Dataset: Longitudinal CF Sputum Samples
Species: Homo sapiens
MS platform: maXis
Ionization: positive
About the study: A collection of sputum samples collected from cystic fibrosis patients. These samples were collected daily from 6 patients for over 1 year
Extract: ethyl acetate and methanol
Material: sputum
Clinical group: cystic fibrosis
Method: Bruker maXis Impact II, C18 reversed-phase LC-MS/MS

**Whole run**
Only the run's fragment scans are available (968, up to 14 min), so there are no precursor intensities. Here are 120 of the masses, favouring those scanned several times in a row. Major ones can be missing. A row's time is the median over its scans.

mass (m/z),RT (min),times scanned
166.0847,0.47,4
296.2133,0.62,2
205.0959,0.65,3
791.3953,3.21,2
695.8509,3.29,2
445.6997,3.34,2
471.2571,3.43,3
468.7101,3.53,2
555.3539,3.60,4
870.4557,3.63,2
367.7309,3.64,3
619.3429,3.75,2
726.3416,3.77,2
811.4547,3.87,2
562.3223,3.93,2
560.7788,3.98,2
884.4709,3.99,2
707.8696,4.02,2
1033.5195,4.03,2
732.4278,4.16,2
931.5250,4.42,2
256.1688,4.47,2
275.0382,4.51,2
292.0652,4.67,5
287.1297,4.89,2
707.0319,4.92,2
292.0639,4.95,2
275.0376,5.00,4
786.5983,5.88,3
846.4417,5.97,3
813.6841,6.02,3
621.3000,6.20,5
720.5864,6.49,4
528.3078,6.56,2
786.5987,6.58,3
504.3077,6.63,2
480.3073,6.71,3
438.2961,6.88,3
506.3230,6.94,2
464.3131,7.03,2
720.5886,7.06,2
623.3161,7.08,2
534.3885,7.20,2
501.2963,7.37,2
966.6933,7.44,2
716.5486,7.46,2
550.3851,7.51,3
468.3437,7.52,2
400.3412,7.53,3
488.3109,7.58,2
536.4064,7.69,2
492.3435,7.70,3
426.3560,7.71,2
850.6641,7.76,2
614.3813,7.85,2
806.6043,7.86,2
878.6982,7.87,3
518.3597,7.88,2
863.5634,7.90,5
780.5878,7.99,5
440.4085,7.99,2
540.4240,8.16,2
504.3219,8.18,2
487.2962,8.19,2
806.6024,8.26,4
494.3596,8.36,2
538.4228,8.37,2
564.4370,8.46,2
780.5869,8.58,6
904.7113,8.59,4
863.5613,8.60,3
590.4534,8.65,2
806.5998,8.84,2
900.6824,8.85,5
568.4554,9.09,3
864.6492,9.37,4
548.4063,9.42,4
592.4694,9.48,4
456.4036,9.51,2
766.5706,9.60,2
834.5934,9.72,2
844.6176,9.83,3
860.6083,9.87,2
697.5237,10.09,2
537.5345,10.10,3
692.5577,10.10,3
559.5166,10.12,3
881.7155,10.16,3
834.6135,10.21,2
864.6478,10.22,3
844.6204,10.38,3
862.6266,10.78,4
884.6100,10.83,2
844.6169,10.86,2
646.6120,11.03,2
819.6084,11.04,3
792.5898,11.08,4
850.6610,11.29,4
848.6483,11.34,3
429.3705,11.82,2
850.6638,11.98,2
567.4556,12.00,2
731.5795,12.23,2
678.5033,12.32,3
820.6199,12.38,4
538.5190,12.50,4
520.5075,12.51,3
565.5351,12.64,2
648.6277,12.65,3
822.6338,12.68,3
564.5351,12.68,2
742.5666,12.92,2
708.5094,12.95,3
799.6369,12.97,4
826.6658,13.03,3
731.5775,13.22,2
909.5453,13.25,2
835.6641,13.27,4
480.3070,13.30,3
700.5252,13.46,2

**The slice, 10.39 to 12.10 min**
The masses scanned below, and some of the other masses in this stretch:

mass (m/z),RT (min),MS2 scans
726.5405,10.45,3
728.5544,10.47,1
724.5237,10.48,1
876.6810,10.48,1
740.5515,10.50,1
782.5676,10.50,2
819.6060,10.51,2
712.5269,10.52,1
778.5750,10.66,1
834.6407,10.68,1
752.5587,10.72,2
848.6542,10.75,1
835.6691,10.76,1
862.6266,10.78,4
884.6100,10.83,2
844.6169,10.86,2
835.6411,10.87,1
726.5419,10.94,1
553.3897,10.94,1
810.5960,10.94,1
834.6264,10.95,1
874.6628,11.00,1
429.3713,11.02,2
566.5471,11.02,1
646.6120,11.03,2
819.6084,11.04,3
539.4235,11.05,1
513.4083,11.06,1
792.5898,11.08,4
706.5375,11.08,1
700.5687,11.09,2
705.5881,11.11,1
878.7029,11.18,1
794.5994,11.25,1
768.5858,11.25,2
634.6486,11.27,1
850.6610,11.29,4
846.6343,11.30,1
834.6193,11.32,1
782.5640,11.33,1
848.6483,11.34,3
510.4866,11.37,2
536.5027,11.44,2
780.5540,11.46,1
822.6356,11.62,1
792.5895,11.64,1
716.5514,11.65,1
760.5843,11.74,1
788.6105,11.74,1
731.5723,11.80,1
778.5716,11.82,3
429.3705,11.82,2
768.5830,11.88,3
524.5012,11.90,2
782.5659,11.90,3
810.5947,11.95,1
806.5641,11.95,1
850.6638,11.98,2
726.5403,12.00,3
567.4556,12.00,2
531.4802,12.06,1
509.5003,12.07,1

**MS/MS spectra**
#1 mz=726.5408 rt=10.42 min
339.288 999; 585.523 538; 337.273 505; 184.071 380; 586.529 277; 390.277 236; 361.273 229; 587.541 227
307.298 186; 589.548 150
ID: Ion formula C41H77NO7P+; adduct and structure open.
Peaks: m/z 307.298 C21H39O+; m/z 339.288 C21H39O3+; m/z 390.277 C27H36NO+; m/z 586.529 C35H73NO3P+ (C6H4O4 lost); m/z 589.548 C39H73O3+ (C2H4NO4P lost)

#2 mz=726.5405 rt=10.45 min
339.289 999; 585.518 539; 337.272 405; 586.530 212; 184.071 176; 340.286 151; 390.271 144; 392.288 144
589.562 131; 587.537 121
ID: Ion formula C41H77NO7P+; adduct and structure open.
Peaks: m/z 337.272 C21H37O3+; m/z 390.271 C20H41NO4P+; m/z 392.288 C20H43NO4P+; m/z 585.518 C39H69O3+ (C2H8NO4P lost); m/z 586.530 C35H73NO3P+ (C6H4O4 lost); m/z 587.537 C39H71O3+ (C2H6NO4P lost)

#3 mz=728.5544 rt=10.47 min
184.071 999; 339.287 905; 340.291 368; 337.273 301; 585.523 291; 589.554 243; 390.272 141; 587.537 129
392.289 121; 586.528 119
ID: Ion formula C41H79NO7P+; adduct and structure open. Class: Glycerophospholipids.
Peaks: m/z 339.287 C21H39O3+; m/z 390.272 C20H41NO4P+; m/z 587.537 C39H71O3+ (C2H8NO4P lost); m/z 589.554 C39H73O3+ (C2H6NO4P lost)

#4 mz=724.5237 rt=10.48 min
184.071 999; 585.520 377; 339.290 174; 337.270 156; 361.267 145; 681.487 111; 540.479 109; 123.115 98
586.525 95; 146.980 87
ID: Ion formula probably C41H75NO7P+.
Peaks: m/z 123.115 C9H15+; m/z 337.270 C21H37O3+; m/z 339.290 C24H37N+•; m/z 585.520 C39H69O3+ (C2H6NO4P lost)

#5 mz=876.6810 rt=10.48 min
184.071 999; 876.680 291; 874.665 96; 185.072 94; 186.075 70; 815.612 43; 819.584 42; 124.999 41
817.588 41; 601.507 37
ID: Level 3: PC O-44:6 | C52H94NO7P | [M+H]+.
Peaks: m/z 124.999 C2H6O4P+; m/z 876.680 precursor

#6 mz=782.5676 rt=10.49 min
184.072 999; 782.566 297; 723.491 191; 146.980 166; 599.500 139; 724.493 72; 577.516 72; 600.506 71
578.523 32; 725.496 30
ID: Ion formula C42H82NNaO8P+; adduct and structure open.
Peaks: m/z 146.980 C2H5NaO4P+; m/z 577.516 C37H69O4+; m/z 599.500 C39H67O4+; m/z 723.491 C39H73NaO8P+ (C3H9N lost); m/z 782.566 precursor

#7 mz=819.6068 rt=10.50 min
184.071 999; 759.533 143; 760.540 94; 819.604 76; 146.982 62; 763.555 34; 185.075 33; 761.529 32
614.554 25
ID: A weak lead: PC O-40:7, C48H84NO7P, [M+H]+. What was isolated is the M+1 isotope of that ion.

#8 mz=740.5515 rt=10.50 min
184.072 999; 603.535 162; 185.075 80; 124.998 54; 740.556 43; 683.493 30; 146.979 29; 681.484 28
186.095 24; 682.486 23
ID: A weak lead: PC O-34:4, C42H78NO7P, [M+H]+. A better scan would help confirm this.
Peaks: m/z 124.998 C2H6O4P+; m/z 740.556 precursor

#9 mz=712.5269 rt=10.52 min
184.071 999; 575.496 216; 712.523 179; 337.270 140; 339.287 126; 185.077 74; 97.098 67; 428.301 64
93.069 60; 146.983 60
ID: Ion formula probably C40H75NO7P+.
Peaks: m/z 93.069 C7H9+; m/z 146.983 C4H4O4P+; m/z 337.270 C21H37O3+; m/z 339.287 C21H39O3+; m/z 575.496 C37H67O4+ (C3H8NO3P lost); m/z 712.523 precursor

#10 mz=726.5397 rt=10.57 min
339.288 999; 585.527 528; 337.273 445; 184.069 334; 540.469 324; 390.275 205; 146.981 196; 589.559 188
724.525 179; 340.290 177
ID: Ion formula probably C41H77NO7P+.

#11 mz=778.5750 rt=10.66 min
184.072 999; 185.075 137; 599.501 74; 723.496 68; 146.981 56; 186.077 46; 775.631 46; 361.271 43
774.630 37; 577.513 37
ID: C45H81NO7P+; most likely C45H80NO7P as [M+H]+. No structure assigned.
Peaks: m/z 361.271 C23H37O3+; m/z 599.501 C39H67O4+ (C6H14NO3P lost)

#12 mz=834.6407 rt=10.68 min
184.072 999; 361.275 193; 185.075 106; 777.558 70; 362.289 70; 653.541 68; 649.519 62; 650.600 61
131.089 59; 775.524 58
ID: Ion formula probably C49H89NO7P+.
Peaks: m/z 361.275 C26H35N+•; m/z 650.600 C41H80NO4+ (C8H9O3P lost)

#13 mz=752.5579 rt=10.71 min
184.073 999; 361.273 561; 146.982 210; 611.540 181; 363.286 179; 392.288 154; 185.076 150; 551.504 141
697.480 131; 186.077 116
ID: Ion formula C43H79NO7P+; adduct and structure open. Class: Glycerophospholipids.
Peaks: m/z 146.982 C4H4O4P+; m/z 363.286 C23H39O3+; m/z 392.288 C20H43NO4P+; m/z 551.504 C38H65NO+•

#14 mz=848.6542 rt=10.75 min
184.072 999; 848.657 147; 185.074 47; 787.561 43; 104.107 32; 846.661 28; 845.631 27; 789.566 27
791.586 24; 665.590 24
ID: C50H91NO7P+; most likely C50H90NO7P as [M+H]+. No structure assigned. A better scan would help confirm this.

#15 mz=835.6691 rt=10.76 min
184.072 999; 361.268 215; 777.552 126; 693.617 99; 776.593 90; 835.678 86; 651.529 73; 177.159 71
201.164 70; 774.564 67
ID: Likely the lipid SM 44:5;O2 (C49H91N2O6P, [M+H]+).
Peaks: m/z 177.159 C8H21N2O2+; m/z 776.593 C46H83NO6P+ (C3H9N lost)

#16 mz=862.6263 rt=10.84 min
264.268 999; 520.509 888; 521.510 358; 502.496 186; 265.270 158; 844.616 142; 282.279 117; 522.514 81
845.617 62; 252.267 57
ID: Hex2Cer 18:1;O2/16:0, C46H87NO13, [M+H]+ (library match).
Peaks: m/z 252.267 C17H34N+; m/z 264.268 C18H34N+; m/z 502.496 C34H64NO+

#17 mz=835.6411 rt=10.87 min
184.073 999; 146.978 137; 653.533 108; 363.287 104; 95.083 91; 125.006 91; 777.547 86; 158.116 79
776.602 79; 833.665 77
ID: Ion formula probably C49H89NO7P+.

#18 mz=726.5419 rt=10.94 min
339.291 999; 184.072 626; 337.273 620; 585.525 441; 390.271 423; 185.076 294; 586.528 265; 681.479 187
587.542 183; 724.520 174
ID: Ion formula probably C41H77NO7P+. Class: Glycerophospholipids.
Peaks: m/z 339.291 C24H37N+•; m/z 390.271 C20H41NO4P+; m/z 586.528 C35H73NO3P+ (C6H4O4 lost); m/z 681.479 C39H70O7P+ (C2H7N lost)

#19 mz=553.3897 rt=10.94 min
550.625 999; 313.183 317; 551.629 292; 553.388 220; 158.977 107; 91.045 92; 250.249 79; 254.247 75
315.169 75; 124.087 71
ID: Ion formula probably C30H58NaO5S+. A better scan would help confirm this. Much of the strong signal is not assigned to this ion.

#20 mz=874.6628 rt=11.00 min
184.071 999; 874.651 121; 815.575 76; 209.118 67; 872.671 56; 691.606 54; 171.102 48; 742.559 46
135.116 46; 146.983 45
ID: A weak lead: PC O-44:7, C52H92NO7P, [M+H]+. A better scan would help confirm this.
Peaks: m/z 135.116 C10H15+; m/z 146.983 C4H4O4P+; m/z 691.606 C44H84O3P+ (C8H9NO4 lost); m/z 874.651 precursor

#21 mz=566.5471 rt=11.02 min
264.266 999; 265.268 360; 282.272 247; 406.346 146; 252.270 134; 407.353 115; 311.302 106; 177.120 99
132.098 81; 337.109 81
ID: Ion formula C36H72NO3+; adduct and structure open. A better scan would help confirm this.

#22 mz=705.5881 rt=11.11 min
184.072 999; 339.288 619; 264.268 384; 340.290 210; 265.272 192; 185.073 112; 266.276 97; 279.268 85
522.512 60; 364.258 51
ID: sphingomyelin; SM 34:0;O2; C39H81N2O6P; [M+H]+.
Peaks: m/z 264.268 C18H34N+

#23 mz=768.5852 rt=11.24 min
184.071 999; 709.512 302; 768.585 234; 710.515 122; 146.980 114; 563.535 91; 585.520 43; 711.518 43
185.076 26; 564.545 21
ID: A weak lead: PC O-36:4, C44H82NO7P, [M+H]+. A better scan would help confirm this.
Peaks: m/z 563.535 C37H71O3+; m/z 585.520 C39H69O3+ (C5H14NO4P lost); m/z 709.512 C41H74O7P+ (C3H9N lost); m/z 768.585 precursor

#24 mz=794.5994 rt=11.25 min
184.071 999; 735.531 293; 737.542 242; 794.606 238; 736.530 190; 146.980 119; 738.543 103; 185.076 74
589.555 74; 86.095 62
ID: Likely the lipid PC O-38:5 (C46H84NO7P, [M+H]+). A better scan would help confirm this.
Peaks: m/z 86.095 C5H12N+; m/z 735.531 C43H76O7P+ (C3H9N lost); m/z 736.530 C43H77O7P+•; m/z 737.542 C43H78O7P+ (C3H7N lost); m/z 794.606 precursor

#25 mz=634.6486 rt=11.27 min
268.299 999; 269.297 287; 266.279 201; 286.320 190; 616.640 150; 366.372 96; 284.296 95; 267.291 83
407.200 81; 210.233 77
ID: Ion formula C42H84NO2+; adduct and structure open.
Peaks: m/z 268.299 C18H38N+; m/z 366.372 C24H48NO+

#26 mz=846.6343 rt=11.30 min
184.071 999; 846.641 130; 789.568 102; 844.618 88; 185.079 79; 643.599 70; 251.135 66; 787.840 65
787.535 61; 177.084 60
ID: ether phosphatidylcholine; PC O-42:7; C50H88NO7P; [M+H]+.
Peaks: m/z 185.079 C9H13O4+; m/z 643.599 C43H79O3+; m/z 789.568 C47H82O7P+ (C3H7N lost)

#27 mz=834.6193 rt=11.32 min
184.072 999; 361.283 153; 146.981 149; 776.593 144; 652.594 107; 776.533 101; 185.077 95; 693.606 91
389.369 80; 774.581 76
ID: Ion formula probably C45H89NO10P+.
Peaks: m/z 361.283 C20H42O3P+; m/z 693.606 C40H86O6P+ (C5H3NO4 lost); m/z 776.533 C41H79NO10P+ (C4H10 lost)

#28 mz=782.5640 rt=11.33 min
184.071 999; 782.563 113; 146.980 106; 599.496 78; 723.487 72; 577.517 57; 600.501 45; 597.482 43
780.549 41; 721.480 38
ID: [M+Na]+ of C42H82NO8P. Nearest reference: PC 34:1; the fit is partial. Sum composition; the individual chains are not resolved.
Peaks: m/z 146.980 C2H5NaO4P+; m/z 723.487 C39H73NaO8P+ (C3H9N lost); m/z 782.563 precursor

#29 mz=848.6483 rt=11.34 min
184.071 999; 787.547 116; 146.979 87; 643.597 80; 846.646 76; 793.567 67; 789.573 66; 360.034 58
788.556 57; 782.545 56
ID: A weak lead: PC O-42:6, C50H90NO7P, [M+H]+.
Peaks: m/z 643.597 C43H79O3+; m/z 789.573 C47H82O7P+ (C3H9N lost)

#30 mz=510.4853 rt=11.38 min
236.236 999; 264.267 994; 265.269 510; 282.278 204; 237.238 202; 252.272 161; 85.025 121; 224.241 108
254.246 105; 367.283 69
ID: ceramide; Cer 32:1;O2; C32H63NO3; [M+H]+.
Peaks: m/z 236.236 C16H30N+; m/z 254.246 C16H32NO+; m/z 264.267 C18H34N+; m/z 282.278 C18H36NO+

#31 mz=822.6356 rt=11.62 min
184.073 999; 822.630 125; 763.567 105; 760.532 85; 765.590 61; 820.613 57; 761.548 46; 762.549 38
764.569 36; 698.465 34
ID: [M+H]+ of PC O-40:5, C48H88NO7P (rule-based lipid annotation).

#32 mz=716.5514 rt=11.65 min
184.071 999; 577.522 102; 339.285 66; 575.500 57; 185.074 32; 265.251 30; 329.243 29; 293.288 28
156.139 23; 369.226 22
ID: C40H79NO7P+; most likely C40H78NO7P as [M+H]+. No structure assigned. Class: Glycerophospholipids.
Peaks: m/z 339.285 C21H39O3+; m/z 575.500 C37H67O4+

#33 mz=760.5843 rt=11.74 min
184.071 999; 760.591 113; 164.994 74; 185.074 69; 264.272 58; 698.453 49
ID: Level 3: PC 34:1 | C42H82NO8P | [M+H]+.
Peaks: m/z 164.994 C4H6O5P+

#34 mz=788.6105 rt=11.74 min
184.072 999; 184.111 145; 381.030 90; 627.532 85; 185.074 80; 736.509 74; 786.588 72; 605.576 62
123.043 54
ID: PC 36:1, C44H86NO8P, [M+H]+; phosphatidylcholine by its class-specific fragments.
Peaks: m/z 123.043 C7H7O2+; m/z 184.111 C13H14N+; m/z 627.532 C41H71O4+

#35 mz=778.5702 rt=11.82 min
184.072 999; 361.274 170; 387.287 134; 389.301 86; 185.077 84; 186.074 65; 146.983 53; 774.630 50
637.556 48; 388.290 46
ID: C45H81NO7P+; most likely C45H80NO7P as [M+H]+. No structure assigned.
Peaks: m/z 146.983 C4H4O4P+; m/z 361.274 C26H35N+•; m/z 387.287 C25H39O3+; m/z 389.301 C25H41O3+

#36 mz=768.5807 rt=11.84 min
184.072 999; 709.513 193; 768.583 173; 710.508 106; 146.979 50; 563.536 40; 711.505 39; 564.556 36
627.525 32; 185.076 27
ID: Ion formula probably C42H84NNaO7P+. A better scan would help confirm this.
Peaks: m/z 709.513 C39H75NaO7P+ (C3H9N lost); m/z 710.508 C38H74NNaO7P+ (C4H10 lost); m/z 768.583 precursor

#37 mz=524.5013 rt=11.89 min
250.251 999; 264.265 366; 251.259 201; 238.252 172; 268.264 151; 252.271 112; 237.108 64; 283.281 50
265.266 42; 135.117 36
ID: C33H66NO3+; most likely C33H65NO3 as [M+H]+. No structure assigned. Class: Sphingolipids.
Peaks: m/z 238.252 C16H32N+; m/z 250.251 C17H32N+; m/z 264.265 C18H34N+

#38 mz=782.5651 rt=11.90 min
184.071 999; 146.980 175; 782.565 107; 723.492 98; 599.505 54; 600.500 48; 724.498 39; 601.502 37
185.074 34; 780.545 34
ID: Ion formula C42H82NNaO8P+; adduct and structure open. Class: Glycerophospholipids.
Peaks: m/z 146.980 C2H5NaO4P+; m/z 599.505 C34H73NaO4P+ (C8H9NO4 lost); m/z 600.500 C33H72NNaO4P+ (C9H10O4 lost); m/z 723.492 C39H73NaO8P+ (C3H9N lost); m/z 782.565 precursor

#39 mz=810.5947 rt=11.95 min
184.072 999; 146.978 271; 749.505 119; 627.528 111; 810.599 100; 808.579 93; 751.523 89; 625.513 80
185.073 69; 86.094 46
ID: Ion formula C44H86NNaO8P+; adduct and structure open.
Peaks: m/z 751.523 C41H77NaO8P+ (C3H9N lost); m/z 810.599 precursor

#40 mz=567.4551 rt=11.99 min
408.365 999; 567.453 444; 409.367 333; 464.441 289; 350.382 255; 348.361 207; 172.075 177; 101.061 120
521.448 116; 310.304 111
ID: C33H63N2O3S+; most likely C33H62N2O3S as [M+H]+. No structure assigned. Class: Carboxylic acids and derivatives.
Peaks: m/z 172.075 C11H10NO+; m/z 348.361 C24H46N+; m/z 408.365 C26H50NS+ (C7H13NO3 lost); m/z 464.441 C30H58NO2+ (C3H5NOS lost); m/z 521.448 C32H61N2OS+ (CH2O2 lost); m/z 567.453 precursor

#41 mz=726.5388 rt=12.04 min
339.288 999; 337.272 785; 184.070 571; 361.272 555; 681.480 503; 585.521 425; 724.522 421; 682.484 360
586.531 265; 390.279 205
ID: Ion formula probably C41H77NO7P+. Class: Glycerophospholipids.
Peaks: m/z 337.272 C21H37O3+; m/z 339.288 C21H39O3+; m/z 361.272 C23H37O3+; m/z 585.521 C39H69O3+ (C2H8NO4P lost); m/z 586.531 C35H73NO3P+ (C6H4O4 lost); m/z 681.480 C39H70O7P+ (C2H7N lost); m/z 682.484 C39H71O7P+•

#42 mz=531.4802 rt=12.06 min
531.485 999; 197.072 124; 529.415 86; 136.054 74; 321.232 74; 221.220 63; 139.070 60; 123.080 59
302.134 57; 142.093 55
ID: Ion formula probably C32H64N2NaO2+. Another ion of the same compound would help confirm this.

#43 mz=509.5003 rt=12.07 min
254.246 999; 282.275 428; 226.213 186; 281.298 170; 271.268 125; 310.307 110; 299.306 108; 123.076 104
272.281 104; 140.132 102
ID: Tentatively N-[2-(tetradecanoylamino)ethyl]hexadecanamide, CCCCCCCCCCCCCCCC(=O)NCCNC(=O)CCCCCCCCCCCCC or a related isomer (C32H64N2O2, [M+H]+). A better scan would help confirm this.
Peaks: m/z 226.213 C14H28NO+; m/z 254.246 C16H32NO+; m/z 282.275 C18H36NO+; m/z 310.307 C20H40NO+ (C12H25NO lost)

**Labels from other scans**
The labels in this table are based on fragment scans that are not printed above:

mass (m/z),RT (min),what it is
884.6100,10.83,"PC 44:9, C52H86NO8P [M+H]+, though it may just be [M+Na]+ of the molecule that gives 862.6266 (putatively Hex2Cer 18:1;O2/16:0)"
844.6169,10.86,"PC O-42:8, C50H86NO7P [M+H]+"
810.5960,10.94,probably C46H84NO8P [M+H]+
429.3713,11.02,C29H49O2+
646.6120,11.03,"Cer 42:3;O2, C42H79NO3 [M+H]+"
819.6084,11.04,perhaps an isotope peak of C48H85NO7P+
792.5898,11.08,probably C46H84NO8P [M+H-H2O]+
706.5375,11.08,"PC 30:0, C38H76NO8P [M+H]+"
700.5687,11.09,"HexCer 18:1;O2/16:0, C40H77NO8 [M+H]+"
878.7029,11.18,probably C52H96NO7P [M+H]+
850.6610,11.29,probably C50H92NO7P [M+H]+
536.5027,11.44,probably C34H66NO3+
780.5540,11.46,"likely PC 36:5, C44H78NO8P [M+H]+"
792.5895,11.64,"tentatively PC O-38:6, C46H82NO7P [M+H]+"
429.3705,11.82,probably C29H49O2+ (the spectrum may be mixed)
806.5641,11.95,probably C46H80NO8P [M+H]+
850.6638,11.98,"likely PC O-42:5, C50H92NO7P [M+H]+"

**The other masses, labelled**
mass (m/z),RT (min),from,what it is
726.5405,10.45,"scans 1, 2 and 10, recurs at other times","C41H77NO7P+ (perhaps background, or a peak's tail)"
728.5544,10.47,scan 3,C41H79NO7P+
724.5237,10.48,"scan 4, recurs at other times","tentatively C41H75NO7P+ (perhaps background, or a peak's tail)"
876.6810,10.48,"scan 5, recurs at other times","PC O-44:6, C52H94NO7P [M+H]+ (perhaps background, or a peak's tail)"
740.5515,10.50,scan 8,"tentatively PC O-34:4, C42H78NO7P [M+H]+"
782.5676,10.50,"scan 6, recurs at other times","C42H82NNaO8P+ (perhaps background, or a peak's tail)"
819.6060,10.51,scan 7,perhaps an isotope peak of C48H85NO7P+
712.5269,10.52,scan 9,tentatively C40H75NO7P+
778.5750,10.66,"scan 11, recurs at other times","probably C45H80NO7P [M+H]+ (perhaps background, or a peak's tail)"
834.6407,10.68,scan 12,tentatively C49H89NO7P+
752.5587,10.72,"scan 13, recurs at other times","C43H79NO7P+ (perhaps background, or a peak's tail)"
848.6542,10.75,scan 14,probably C50H90NO7P [M+H]+
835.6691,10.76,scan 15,"likely SM 44:5;O2, C49H91N2O6P [M+H]+"
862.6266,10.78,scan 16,"putatively Hex2Cer 18:1;O2/16:0, C46H87NO13 [M+H]+"
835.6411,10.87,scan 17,perhaps an isotope peak of C49H89NO7P+
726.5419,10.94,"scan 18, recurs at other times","tentatively C41H77NO7P+ (perhaps background, or a peak's tail)"
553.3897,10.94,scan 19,tentatively C30H58NaO5S+ (the spectrum may be mixed)
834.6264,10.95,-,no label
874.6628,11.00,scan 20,"tentatively PC O-44:7, C52H92NO7P [M+H]+"
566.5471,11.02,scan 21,probably C36H72NO3+
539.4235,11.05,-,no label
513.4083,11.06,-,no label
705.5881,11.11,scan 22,"SM 34:0;O2, C39H81N2O6P [M+H]+"
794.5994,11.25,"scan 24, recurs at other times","likely PC O-38:5, C46H84NO7P [M+H]+ (perhaps background, or a peak's tail)"
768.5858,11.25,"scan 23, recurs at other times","tentatively PC O-36:4, C44H82NO7P [M+H]+ (perhaps background, or a peak's tail)"
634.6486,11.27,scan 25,C42H84NO2+
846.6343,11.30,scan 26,"PC O-42:7, C50H88NO7P [M+H]+"
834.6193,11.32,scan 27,tentatively C45H89NO10P+
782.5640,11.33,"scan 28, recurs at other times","tentatively PC 34:1 or an isomer, C42H82NO8P [M+Na]+ (perhaps background, or a peak's tail)"
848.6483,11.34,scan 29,"tentatively PC O-42:6, C50H90NO7P [M+H]+"
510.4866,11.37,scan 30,"Cer 32:1;O2, C32H63NO3 [M+H]+"
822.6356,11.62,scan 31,"PC O-40:5, C48H88NO7P [M+H]+"
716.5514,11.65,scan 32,probably C40H78NO7P [M+H]+
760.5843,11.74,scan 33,"PC 34:1, C42H82NO8P [M+H]+"
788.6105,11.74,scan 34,"PC 36:1, C44H86NO8P [M+H]+"
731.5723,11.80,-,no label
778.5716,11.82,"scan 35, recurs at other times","probably C45H80NO7P [M+H]+ (perhaps background, or a peak's tail)"
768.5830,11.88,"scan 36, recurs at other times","tentatively C42H84NNaO7P+ (perhaps background, or a peak's tail)"
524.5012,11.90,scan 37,probably C33H65NO3 [M+H]+
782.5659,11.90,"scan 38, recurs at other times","C42H82NNaO8P+ (perhaps background, or a peak's tail)"
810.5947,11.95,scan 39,C44H86NNaO8P+
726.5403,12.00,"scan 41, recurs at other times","tentatively C41H77NO7P+ (perhaps background, or a peak's tail)"
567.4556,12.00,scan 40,probably C33H62N2O3S [M+H]+
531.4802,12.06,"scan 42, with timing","probably [M+Na]+ of the molecule that gives 509.5003 (C32H64N2O2), usually a lab contaminant"
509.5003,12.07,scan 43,"tentatively N-[2-(tetradecanoylamino)ethyl]hexadecanamide or an isomer, C32H64N2O2 [M+H]+, usually a lab contaminant"

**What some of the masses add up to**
- At 12.07 min, 2 masses probably come from one molecule, tentatively N-[2-(tetradecanoylamino)ethyl]hexadecanamide or an isomer (C32H64N2O2), usually a lab contaminant: 509.5003 [M+H]+ and 531.4802 [M+Na]+.